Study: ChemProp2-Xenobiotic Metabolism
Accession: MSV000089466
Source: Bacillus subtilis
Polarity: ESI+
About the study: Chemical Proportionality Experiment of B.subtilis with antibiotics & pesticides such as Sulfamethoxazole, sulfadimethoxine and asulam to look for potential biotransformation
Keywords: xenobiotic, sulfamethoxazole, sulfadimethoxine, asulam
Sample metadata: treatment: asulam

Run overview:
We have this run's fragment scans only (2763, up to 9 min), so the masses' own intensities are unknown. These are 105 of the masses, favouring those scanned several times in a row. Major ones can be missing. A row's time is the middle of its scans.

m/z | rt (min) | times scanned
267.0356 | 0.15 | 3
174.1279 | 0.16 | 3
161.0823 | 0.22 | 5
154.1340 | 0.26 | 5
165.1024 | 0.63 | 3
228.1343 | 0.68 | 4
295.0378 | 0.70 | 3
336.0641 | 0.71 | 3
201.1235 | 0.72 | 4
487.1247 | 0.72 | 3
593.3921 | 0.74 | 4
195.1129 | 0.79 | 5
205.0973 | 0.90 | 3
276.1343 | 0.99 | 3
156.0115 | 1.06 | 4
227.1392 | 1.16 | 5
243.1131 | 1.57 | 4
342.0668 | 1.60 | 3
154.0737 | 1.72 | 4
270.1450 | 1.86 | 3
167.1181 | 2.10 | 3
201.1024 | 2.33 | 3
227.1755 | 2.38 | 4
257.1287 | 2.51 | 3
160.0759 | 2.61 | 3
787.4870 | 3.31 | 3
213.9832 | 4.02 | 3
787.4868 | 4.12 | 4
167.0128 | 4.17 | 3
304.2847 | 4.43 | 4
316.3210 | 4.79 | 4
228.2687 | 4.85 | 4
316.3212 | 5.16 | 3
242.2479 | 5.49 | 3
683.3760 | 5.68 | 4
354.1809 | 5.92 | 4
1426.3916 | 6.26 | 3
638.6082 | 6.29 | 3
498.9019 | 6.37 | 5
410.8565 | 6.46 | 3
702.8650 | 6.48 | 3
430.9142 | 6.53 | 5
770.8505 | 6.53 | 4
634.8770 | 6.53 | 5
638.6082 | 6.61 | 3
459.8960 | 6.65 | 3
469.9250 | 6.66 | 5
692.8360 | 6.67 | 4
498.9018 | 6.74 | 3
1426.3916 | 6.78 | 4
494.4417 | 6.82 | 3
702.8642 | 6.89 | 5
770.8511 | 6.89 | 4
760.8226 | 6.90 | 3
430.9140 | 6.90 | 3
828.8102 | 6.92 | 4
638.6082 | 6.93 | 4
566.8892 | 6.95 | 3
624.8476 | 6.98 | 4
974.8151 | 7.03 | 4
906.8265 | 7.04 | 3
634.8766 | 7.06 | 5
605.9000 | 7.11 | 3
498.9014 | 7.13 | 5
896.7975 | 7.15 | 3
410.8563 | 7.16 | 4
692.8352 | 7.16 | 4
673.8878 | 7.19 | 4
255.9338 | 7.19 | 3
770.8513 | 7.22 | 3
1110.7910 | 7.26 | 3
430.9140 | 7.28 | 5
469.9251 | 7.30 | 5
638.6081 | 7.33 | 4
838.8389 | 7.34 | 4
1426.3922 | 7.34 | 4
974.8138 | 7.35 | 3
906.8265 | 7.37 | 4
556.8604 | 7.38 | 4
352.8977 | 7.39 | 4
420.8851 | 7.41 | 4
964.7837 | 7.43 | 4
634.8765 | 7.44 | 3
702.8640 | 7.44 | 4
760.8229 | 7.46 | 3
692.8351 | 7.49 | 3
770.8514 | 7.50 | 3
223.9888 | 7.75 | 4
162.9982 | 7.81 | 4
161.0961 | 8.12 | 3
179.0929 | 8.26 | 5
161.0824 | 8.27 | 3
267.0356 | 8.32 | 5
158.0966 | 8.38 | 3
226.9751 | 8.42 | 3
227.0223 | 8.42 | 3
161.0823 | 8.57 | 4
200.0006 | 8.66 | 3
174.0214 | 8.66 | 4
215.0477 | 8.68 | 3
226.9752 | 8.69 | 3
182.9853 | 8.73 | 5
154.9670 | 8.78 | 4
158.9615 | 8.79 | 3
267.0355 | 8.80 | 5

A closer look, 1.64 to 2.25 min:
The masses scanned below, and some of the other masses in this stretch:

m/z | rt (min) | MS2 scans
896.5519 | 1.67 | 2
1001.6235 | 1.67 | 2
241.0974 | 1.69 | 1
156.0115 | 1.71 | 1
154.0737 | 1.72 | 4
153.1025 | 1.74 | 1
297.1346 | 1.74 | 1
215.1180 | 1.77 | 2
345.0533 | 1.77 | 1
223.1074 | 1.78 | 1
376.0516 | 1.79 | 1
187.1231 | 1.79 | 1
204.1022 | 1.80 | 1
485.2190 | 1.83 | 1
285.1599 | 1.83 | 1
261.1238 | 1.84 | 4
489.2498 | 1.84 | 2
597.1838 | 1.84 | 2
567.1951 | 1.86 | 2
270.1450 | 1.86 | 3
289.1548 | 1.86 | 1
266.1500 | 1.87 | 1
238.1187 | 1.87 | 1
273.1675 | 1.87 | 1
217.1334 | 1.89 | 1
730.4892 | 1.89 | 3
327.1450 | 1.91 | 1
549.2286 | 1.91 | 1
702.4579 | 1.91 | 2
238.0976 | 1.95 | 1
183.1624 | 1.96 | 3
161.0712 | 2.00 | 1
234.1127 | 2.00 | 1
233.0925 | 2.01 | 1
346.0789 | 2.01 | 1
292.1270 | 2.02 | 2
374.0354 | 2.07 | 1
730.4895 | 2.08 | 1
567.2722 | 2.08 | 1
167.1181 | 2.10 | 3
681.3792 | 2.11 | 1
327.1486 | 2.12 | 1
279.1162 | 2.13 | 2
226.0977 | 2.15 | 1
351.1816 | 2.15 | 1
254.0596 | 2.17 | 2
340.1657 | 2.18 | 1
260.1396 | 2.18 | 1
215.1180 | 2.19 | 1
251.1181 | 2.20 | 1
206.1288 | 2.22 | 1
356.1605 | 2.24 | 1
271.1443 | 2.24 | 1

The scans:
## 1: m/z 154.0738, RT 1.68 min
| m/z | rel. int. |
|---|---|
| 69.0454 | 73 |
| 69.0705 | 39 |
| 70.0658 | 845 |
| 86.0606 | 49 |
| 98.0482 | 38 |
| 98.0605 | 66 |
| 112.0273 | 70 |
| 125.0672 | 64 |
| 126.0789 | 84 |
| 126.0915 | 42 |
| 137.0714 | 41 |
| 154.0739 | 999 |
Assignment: By mass alone: 98.0605 C5H8NO+, 86.0606 C4H8NO+.

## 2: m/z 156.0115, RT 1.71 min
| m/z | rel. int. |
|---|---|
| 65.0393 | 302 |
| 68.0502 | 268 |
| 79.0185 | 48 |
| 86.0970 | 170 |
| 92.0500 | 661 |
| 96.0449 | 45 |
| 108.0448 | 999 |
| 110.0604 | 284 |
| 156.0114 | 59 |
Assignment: Best structure, with high confidence: Sulfanilic acid, Nc1ccc(S(=O)(=O)O)cc1 (C6H7NO3S, [M+H-H2O]+). Class: Benzene and substituted derivatives.
Structure candidates for C6H7NO3S [M+H-H2O]+, most likely first:
- 98% Sulfanilic acid, Nc1ccc(S(=O)(=O)O)cc1
- 2% none of these
Fragment ions:
- 65.0393: C5H5+ (loss of CHNO2S)
- 68.0502: C4H6N+ (loss of C2O2S)
- 79.0185: C5H3O+ (loss of CH3NOS)
- 92.0500: C6H6N+ (piece *c1ccc(N)cc1)
- 96.0449: C5H6NO+ (loss of COS)
- 108.0448: C6H6NO+ (loss of OS)
- 156.0114: precursor

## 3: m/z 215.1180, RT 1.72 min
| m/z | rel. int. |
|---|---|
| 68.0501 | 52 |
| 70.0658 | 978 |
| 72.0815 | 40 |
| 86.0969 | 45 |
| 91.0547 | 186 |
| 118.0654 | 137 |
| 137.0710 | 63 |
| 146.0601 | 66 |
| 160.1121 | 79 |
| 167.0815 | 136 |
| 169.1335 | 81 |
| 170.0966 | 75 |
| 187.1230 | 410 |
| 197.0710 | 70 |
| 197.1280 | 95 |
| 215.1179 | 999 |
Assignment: Ion C13H15N2O+, likely [M+H]+ of C13H14N2O; structure open.
Structure candidates for C13H14N2O [M+H]+, most likely first:
- 9% C#Cc1ccccc1NC(=O)C1CCCN1 (in silico)
- 4% O=C1NC(=Cc2ccccc2)N2CCCC12 (in silico)
- 87% none of these
Fragment ions:
- 68.0501: C4H6N+
- 70.0658: C4H8N+
- 72.0815: C4H10N+
- 91.0547: C7H7+
- 118.0654: C8H8N+ (loss of C5H7NO)
- 137.0710: C7H9N2O+ (loss of C6H6)
- 146.0601: C9H8NO+ (loss of C4H7N)
- 160.1121: C11H14N+ (loss of C2HNO)
- 170.0966: C12H12N+ (loss of CH3NO)
- 187.1230: C12H15N2+ (loss of CO)
- 215.1179: precursor

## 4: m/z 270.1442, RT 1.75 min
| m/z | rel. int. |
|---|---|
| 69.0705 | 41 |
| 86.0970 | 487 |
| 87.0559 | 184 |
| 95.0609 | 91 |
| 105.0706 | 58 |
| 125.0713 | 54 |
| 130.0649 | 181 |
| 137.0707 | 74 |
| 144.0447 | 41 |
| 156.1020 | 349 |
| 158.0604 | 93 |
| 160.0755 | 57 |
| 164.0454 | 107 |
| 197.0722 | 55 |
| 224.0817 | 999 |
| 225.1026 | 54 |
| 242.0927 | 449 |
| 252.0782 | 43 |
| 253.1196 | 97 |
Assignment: By mass alone: 156.1020 C8H14NO2+, 137.0707 C7H9N2O+, 125.0713 C6H9N2O+, 95.0609 C5H7N2+, 87.0559 C3H7N2O+, 86.0970 C5H12N+. Commonly read as 86.0970 (leucine or isoleucine immonium), though other structures fit.

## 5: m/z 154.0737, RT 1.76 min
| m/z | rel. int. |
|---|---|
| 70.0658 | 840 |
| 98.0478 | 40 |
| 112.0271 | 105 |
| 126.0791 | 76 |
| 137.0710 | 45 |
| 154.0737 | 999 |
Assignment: Mass differences fit C3H6 to 112.0271. By mass alone: 137.0710 C7H9N2O+.

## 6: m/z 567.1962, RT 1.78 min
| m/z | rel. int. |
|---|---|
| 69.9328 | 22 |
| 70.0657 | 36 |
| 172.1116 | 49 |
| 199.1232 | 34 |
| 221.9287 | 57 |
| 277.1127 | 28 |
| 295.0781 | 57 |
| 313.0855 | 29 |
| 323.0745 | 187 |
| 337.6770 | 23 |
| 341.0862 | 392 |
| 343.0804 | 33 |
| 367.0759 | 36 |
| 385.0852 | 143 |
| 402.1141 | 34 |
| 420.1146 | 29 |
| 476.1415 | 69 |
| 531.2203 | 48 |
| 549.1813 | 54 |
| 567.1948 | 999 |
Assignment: Mass differences fit HCl to 531.2203. By mass alone: 70.0657 C4H8N+.

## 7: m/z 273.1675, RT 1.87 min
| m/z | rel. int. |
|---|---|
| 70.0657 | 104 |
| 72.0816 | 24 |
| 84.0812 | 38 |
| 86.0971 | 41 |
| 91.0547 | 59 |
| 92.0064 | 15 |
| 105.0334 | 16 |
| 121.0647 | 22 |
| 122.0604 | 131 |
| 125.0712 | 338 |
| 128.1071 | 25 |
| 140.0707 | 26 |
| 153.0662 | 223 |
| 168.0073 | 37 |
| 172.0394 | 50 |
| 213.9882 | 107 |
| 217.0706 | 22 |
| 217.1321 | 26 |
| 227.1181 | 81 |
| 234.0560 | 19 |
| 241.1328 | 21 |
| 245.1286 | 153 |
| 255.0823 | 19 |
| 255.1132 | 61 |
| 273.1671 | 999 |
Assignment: By mass alone: 128.1071 C7H14NO+, 125.0712 C6H9N2O+, 122.0604 C7H8NO+, 91.0547 C7H7+, 84.0812 C5H10N+, 70.0657 C4H8N+. Commonly read as 91.0547 (benzyl or tropylium), 70.0657 (proline immonium), though other structures fit.

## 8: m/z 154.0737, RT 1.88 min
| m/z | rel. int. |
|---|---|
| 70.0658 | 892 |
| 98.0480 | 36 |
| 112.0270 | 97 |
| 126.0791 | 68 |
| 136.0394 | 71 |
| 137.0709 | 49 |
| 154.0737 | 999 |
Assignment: Mass differences fit C3H6 to 112.0270. By mass alone: 137.0709 C7H9N2O+.

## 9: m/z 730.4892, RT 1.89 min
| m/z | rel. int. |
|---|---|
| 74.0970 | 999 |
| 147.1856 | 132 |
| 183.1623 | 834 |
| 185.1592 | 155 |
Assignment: Ranked ion formulas (unconfirmed): C42H68NO9+, score 0.65. The first would be C42H67NO9 as [M+H]+. By mass alone: 74.0970 C4H12N+.

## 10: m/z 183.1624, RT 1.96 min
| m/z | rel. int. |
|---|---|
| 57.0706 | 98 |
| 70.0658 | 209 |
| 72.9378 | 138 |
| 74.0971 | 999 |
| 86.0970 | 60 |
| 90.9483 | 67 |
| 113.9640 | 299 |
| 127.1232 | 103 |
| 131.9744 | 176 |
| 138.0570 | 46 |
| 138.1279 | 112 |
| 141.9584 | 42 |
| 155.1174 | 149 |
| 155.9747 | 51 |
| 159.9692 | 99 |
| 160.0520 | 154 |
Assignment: By mass alone: 138.1279 C9H16N+, 127.1232 C7H15N2+, 86.0970 C5H12N+.

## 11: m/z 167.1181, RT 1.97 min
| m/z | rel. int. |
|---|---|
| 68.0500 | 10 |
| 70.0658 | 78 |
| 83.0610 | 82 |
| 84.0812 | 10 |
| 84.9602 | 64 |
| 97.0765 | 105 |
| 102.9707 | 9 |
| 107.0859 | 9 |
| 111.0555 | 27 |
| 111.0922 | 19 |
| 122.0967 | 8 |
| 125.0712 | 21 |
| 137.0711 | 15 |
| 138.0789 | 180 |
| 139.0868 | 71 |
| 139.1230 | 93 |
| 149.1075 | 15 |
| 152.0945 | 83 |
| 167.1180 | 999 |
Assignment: Tentatively CCC(C)c1nccnc1OC (C9H14N2O, [M+H]+).
Structure candidates for C9H14N2O [M+H]+, most likely first:
- 69% CCC(C)c1nccnc1OC
- 31% none of these
Fragment ions:
- 68.0500: C4H6N+ (loss of C5H9NO)
- 70.0658: C4H8N+ (loss of C5H7NO)
- 83.0610: C4H7N2+ (loss of C5H8O)
- 84.0812: C5H10N+ (loss of C4H5NO)
- 97.0765: C5H9N2+ (loss of C4H6O)
- 107.0859: C8H11+ (loss of CH4N2O)
- 111.0555: C5H7N2O+ (loss of C4H8)
- 111.0922: C6H11N2+ (loss of C3H4O)
- 122.0967: C8H12N+ (loss of CH3NO)
- 125.0712: C6H9N2O+ (loss of C3H6)
- 137.0711: C7H9N2O+ (loss of C2H6)
- 138.0789: C7H10N2O+•
- 139.0868: C7H11N2O+ (loss of C2H4)
- 139.1230: C8H15N2+ (loss of CO)
- 149.1075: C9H13N2+ (loss of H2O)
- 152.0945: C8H12N2O+•
- 167.1180: precursor

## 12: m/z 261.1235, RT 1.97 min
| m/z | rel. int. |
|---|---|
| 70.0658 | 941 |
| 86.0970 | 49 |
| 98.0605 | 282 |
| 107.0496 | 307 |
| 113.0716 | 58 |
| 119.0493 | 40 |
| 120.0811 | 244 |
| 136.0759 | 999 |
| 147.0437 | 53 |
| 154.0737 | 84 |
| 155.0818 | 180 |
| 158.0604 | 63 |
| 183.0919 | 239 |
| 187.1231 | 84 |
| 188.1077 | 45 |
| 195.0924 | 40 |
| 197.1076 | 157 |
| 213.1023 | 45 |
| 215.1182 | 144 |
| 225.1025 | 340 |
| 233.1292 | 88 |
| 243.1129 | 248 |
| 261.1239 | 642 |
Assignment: [M+H]+ of C14H16N2O3; probably cyclo(tyrosyl-prolyl), O=C1NC(Cc2ccc(O)cc2)C(=O)N2CCCC12 or a near isomer. This scan alone may not settle the call.
Structure candidates for C14H16N2O3 [M+H]+, most likely first:
- 23% cyclo(tyrosyl-prolyl), O=C1NC(Cc2ccc(O)cc2)C(=O)N2CCCC12
- 3% cyclo(-L-Phe-D-6-Hyp), O=C1C(Cc2ccccc2)N=C(O)C2(O)CCCN12
- 74% none of these
Fragment ions:
- 70.0658: C4H8N+
- 86.0970: C5H12N+
- 98.0605: C5H8NO+
- 107.0496: C7H7O+
- 113.0716: C5H9N2O+
- 119.0493: C8H7O+
- 120.0811: C8H10N+
- 136.0759: C8H10NO+
- 147.0437: C9H7O2+
- 155.0818: C7H11N2O2+
- 158.0604: C10H8NO+
- 183.0919: C12H11N2+ (loss of C2H6O3)
- 187.1231: C12H15N2+ (loss of C2H2O3)
- 188.1077: C12H14NO+ (loss of C2H3NO2)
- 195.0924: C13H11N2+
- 197.1076: C13H13N2+ (loss of CH2O2 + H2O)
- 213.1023: C13H13N2O+ (loss of CH4O2)
- 215.1182: C13H15N2O+ (loss of CH2O2)
- 225.1025: C14H13N2O+ (loss of 2 H2O)
- 233.1292: C13H17N2O2+ (loss of CO)
- 243.1129: C14H15N2O2+ (loss of H2O)
- 261.1239: precursor

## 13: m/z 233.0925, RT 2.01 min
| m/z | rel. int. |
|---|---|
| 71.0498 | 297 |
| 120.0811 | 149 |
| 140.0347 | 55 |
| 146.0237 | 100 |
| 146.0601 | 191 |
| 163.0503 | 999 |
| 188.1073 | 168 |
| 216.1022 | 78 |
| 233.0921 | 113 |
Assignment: Ion C12H13N2O3+, likely [M+H]+ of C12H12N2O3; structure open.
Fragment ions:
- 71.0498: C4H7O+
- 120.0811: C8H10N+
- 140.0347: C6H6NO3+ (loss of C6H7N)
- 146.0601: C9H8NO+ (loss of C3H5NO2)
- 163.0503: C8H7N2O2+ (loss of C4H6O)
- 233.0921: precursor

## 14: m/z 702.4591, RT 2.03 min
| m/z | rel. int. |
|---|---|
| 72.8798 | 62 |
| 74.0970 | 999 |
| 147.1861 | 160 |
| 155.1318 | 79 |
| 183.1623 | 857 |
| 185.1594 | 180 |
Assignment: Ranked ion formulas (unconfirmed): C40H64NO9+, score 0.10. By mass alone: 74.0970 C4H12N+.

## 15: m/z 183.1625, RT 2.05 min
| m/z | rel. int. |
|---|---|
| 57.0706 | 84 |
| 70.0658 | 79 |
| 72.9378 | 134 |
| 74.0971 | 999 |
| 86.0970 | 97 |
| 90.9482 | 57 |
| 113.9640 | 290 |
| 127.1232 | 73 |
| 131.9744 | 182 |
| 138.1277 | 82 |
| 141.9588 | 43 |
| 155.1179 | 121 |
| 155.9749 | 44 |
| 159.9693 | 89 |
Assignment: By mass alone: 138.1277 C9H16N+, 127.1232 C7H15N2+, 86.0970 C5H12N+.

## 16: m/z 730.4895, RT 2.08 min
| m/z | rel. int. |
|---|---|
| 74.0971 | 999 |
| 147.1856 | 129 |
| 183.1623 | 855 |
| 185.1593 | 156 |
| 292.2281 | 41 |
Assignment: Ranked ion formulas (unconfirmed): C42H68NO9+, score 0.54. The first would be C42H67NO9 as [M+H]+. If C42H68NO9+: fragments: 292.2281 C18H30NO2+, 74.0971 C4H12N+.

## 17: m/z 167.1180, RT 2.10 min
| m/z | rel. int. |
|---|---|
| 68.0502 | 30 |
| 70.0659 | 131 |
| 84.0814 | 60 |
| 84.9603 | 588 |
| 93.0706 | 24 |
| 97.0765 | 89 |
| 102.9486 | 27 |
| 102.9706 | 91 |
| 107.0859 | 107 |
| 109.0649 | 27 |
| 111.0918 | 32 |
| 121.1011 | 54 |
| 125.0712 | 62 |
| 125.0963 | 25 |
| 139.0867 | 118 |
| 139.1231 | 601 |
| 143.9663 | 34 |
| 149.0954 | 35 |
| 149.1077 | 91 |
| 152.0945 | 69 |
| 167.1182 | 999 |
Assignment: Ion formula probably C9H15N2O+.
Fragment ions:
- 68.0502: C4H6N+ (loss of C5H9NO)
- 70.0659: C4H8N+ (loss of C5H7NO)
- 84.0814: C5H10N+ (loss of C4H5NO)
- 93.0706: C7H9+ (loss of C2H6N2O)
- 97.0765: C5H9N2+ (loss of C4H6O)
- 107.0859: C8H11+ (loss of CH4N2O)
- 109.0649: C7H9O+ (loss of C2H6N2)
- 111.0918: C6H11N2+ (loss of C3H4O)
- 125.0712: C6H9N2O+ (loss of C3H6)
- 125.0963: C8H13O+ (loss of CH2N2)
- 139.0867: C7H11N2O+ (loss of C2H4)
- 139.1231: C8H15N2+ (loss of CO)
- 149.1077: C9H13N2+ (loss of H2O)
- 152.0945: C8H12N2O+•
- 167.1182: precursor

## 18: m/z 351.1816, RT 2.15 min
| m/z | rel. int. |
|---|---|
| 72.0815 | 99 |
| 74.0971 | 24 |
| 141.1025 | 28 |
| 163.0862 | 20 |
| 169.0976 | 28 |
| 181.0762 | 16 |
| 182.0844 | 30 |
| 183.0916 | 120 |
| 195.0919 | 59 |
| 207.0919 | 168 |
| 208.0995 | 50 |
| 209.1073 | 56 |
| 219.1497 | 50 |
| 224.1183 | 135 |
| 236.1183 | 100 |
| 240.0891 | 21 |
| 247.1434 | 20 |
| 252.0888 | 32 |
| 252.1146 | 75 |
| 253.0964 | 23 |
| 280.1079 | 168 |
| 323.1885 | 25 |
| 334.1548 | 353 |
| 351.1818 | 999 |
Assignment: Ion formula probably C20H23N4O2+.
Fragment ions:
- 72.0815: C4H10N+
- 74.0971: C4H12N+
- 141.1025: C7H13N2O+
- 163.0862: C9H11N2O+
- 169.0976: C8H13N2O2+
- 181.0762: C12H9N2+
- 183.0916: C12H11N2+
- 195.0919: C13H11N2+
- 207.0919: C14H11N2+
- 208.0995: C14H12N2+•
- 209.1073: C14H13N2+
- 219.1497: C13H19N2O+
- 224.1183: C14H14N3+
- 236.1183: C15H14N3+
- 280.1079: C16H14N3O2+ (loss of C4H9N)
- 334.1548: C20H20N3O2+ (loss of NH3)
- 351.1818: precursor

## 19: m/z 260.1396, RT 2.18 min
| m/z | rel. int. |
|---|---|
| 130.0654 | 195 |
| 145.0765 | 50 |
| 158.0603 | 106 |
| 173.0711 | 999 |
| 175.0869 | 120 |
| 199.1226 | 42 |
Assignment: Ion C14H18N3O2+, likely [M+H]+ of C14H17N3O2; structure open.
Fragment ions:
- 130.0654: C9H8N+
- 145.0765: C9H9N2+
- 158.0603: C10H8NO+
- 173.0711: C10H9N2O+ (loss of C4H9NO)
- 175.0869: C10H11N2O+ (loss of C4H7NO)
- 199.1226: C13H15N2+ (loss of CH3NO2)

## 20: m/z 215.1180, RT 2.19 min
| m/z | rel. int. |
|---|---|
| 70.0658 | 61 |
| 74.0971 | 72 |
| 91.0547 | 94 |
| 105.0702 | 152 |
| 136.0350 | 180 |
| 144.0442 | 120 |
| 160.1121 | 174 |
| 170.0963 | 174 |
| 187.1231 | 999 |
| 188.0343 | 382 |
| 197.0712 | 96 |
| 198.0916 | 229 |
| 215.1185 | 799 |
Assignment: Composition C13H15N2O+; not identified further. This scan alone may not settle the call.
Fragment ions:
- 70.0658: C4H8N+
- 91.0547: C7H7+
- 105.0702: C8H9+
- 144.0442: C9H6NO+ (loss of C4H9N)
- 160.1121: C11H14N+ (loss of C2HNO)
- 170.0963: C12H12N+ (loss of CH3NO)
- 187.1231: C12H15N2+ (loss of CO)
- 198.0916: C13H12NO+ (loss of NH3)
- 215.1185: precursor

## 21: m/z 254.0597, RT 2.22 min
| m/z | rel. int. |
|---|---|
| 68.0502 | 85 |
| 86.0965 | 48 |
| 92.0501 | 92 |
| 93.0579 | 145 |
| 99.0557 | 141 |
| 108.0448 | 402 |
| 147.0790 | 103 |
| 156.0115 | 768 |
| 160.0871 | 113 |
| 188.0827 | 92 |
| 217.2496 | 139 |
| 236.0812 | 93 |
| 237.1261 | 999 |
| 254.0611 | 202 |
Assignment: Ion C10H12N3O3S+, likely [M+H]+ of C10H11N3O3S; structure open.
Fragment ions:
- 68.0502: C4H6N+
- 92.0501: C6H6N+
- 93.0579: C6H7N+•
- 99.0557: C4H7N2O+
- 108.0448: C6H6NO+
- 147.0790: C8H9N3+•
- 156.0115: C6H6NO2S+ (loss of C4H6N2O)
- 160.0871: C9H10N3+ (loss of CH2O3S)
- 188.0827: C10H10N3O+ (loss of H2O2S)
- 254.0611: precursor

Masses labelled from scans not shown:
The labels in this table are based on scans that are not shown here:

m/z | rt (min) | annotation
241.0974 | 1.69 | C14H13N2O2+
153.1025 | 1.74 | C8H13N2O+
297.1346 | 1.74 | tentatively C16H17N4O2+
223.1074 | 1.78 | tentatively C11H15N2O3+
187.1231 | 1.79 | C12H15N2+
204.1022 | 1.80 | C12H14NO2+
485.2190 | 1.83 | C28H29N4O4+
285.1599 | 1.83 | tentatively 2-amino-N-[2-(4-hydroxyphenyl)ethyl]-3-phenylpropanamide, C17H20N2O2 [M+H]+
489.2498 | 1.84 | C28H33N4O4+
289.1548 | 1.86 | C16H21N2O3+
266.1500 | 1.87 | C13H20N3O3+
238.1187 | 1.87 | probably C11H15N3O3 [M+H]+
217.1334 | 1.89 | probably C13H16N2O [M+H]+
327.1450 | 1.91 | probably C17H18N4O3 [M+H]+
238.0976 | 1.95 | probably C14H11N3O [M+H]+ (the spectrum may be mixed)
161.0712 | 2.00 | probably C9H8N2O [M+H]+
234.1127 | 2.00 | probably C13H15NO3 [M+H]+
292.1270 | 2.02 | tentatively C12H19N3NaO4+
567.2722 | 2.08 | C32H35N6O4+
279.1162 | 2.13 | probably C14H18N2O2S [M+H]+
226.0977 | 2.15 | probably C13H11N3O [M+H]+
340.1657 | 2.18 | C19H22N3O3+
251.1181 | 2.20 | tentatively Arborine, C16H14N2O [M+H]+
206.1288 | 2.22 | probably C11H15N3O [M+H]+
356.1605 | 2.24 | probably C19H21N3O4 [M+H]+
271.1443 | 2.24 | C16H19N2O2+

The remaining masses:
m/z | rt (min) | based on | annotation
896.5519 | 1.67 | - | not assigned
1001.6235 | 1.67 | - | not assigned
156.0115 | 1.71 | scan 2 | Sulfanilic acid, C6H7NO3S [M+H-H2O]+, usually a lab contaminant
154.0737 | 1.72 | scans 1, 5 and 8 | not assigned
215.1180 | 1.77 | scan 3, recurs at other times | probably C13H14N2O [M+H]+ (perhaps background, or a peak's tail)
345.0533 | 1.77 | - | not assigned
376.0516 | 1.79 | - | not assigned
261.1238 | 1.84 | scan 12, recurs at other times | likely cyclo(tyrosyl-prolyl) or an isomer, C14H16N2O3 [M+H]+ (perhaps background, or a peak's tail)
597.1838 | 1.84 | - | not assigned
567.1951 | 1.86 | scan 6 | not assigned
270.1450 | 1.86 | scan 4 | not assigned
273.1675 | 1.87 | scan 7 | not assigned
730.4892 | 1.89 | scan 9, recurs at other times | not assigned (perhaps background, or a peak's tail)
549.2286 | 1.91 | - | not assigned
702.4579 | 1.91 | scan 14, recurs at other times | not assigned (perhaps background, or a peak's tail)
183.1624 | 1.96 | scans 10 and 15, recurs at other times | not assigned (perhaps background, or a peak's tail)
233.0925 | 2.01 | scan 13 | probably C12H12N2O3 [M+H]+
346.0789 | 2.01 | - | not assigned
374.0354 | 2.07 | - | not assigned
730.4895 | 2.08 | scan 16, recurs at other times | not assigned (perhaps background, or a peak's tail)
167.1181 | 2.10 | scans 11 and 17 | tentatively CCC(C)c1nccnc1OC, C9H14N2O [M+H]+
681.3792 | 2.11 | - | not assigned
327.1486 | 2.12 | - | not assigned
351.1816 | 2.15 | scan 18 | tentatively C20H23N4O2+
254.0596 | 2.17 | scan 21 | probably C10H11N3O3S [M+H]+
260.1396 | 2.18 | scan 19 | probably C14H17N3O2 [M+H]+
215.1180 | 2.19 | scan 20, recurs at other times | probably C13H15N2O+ (perhaps background, or a peak's tail)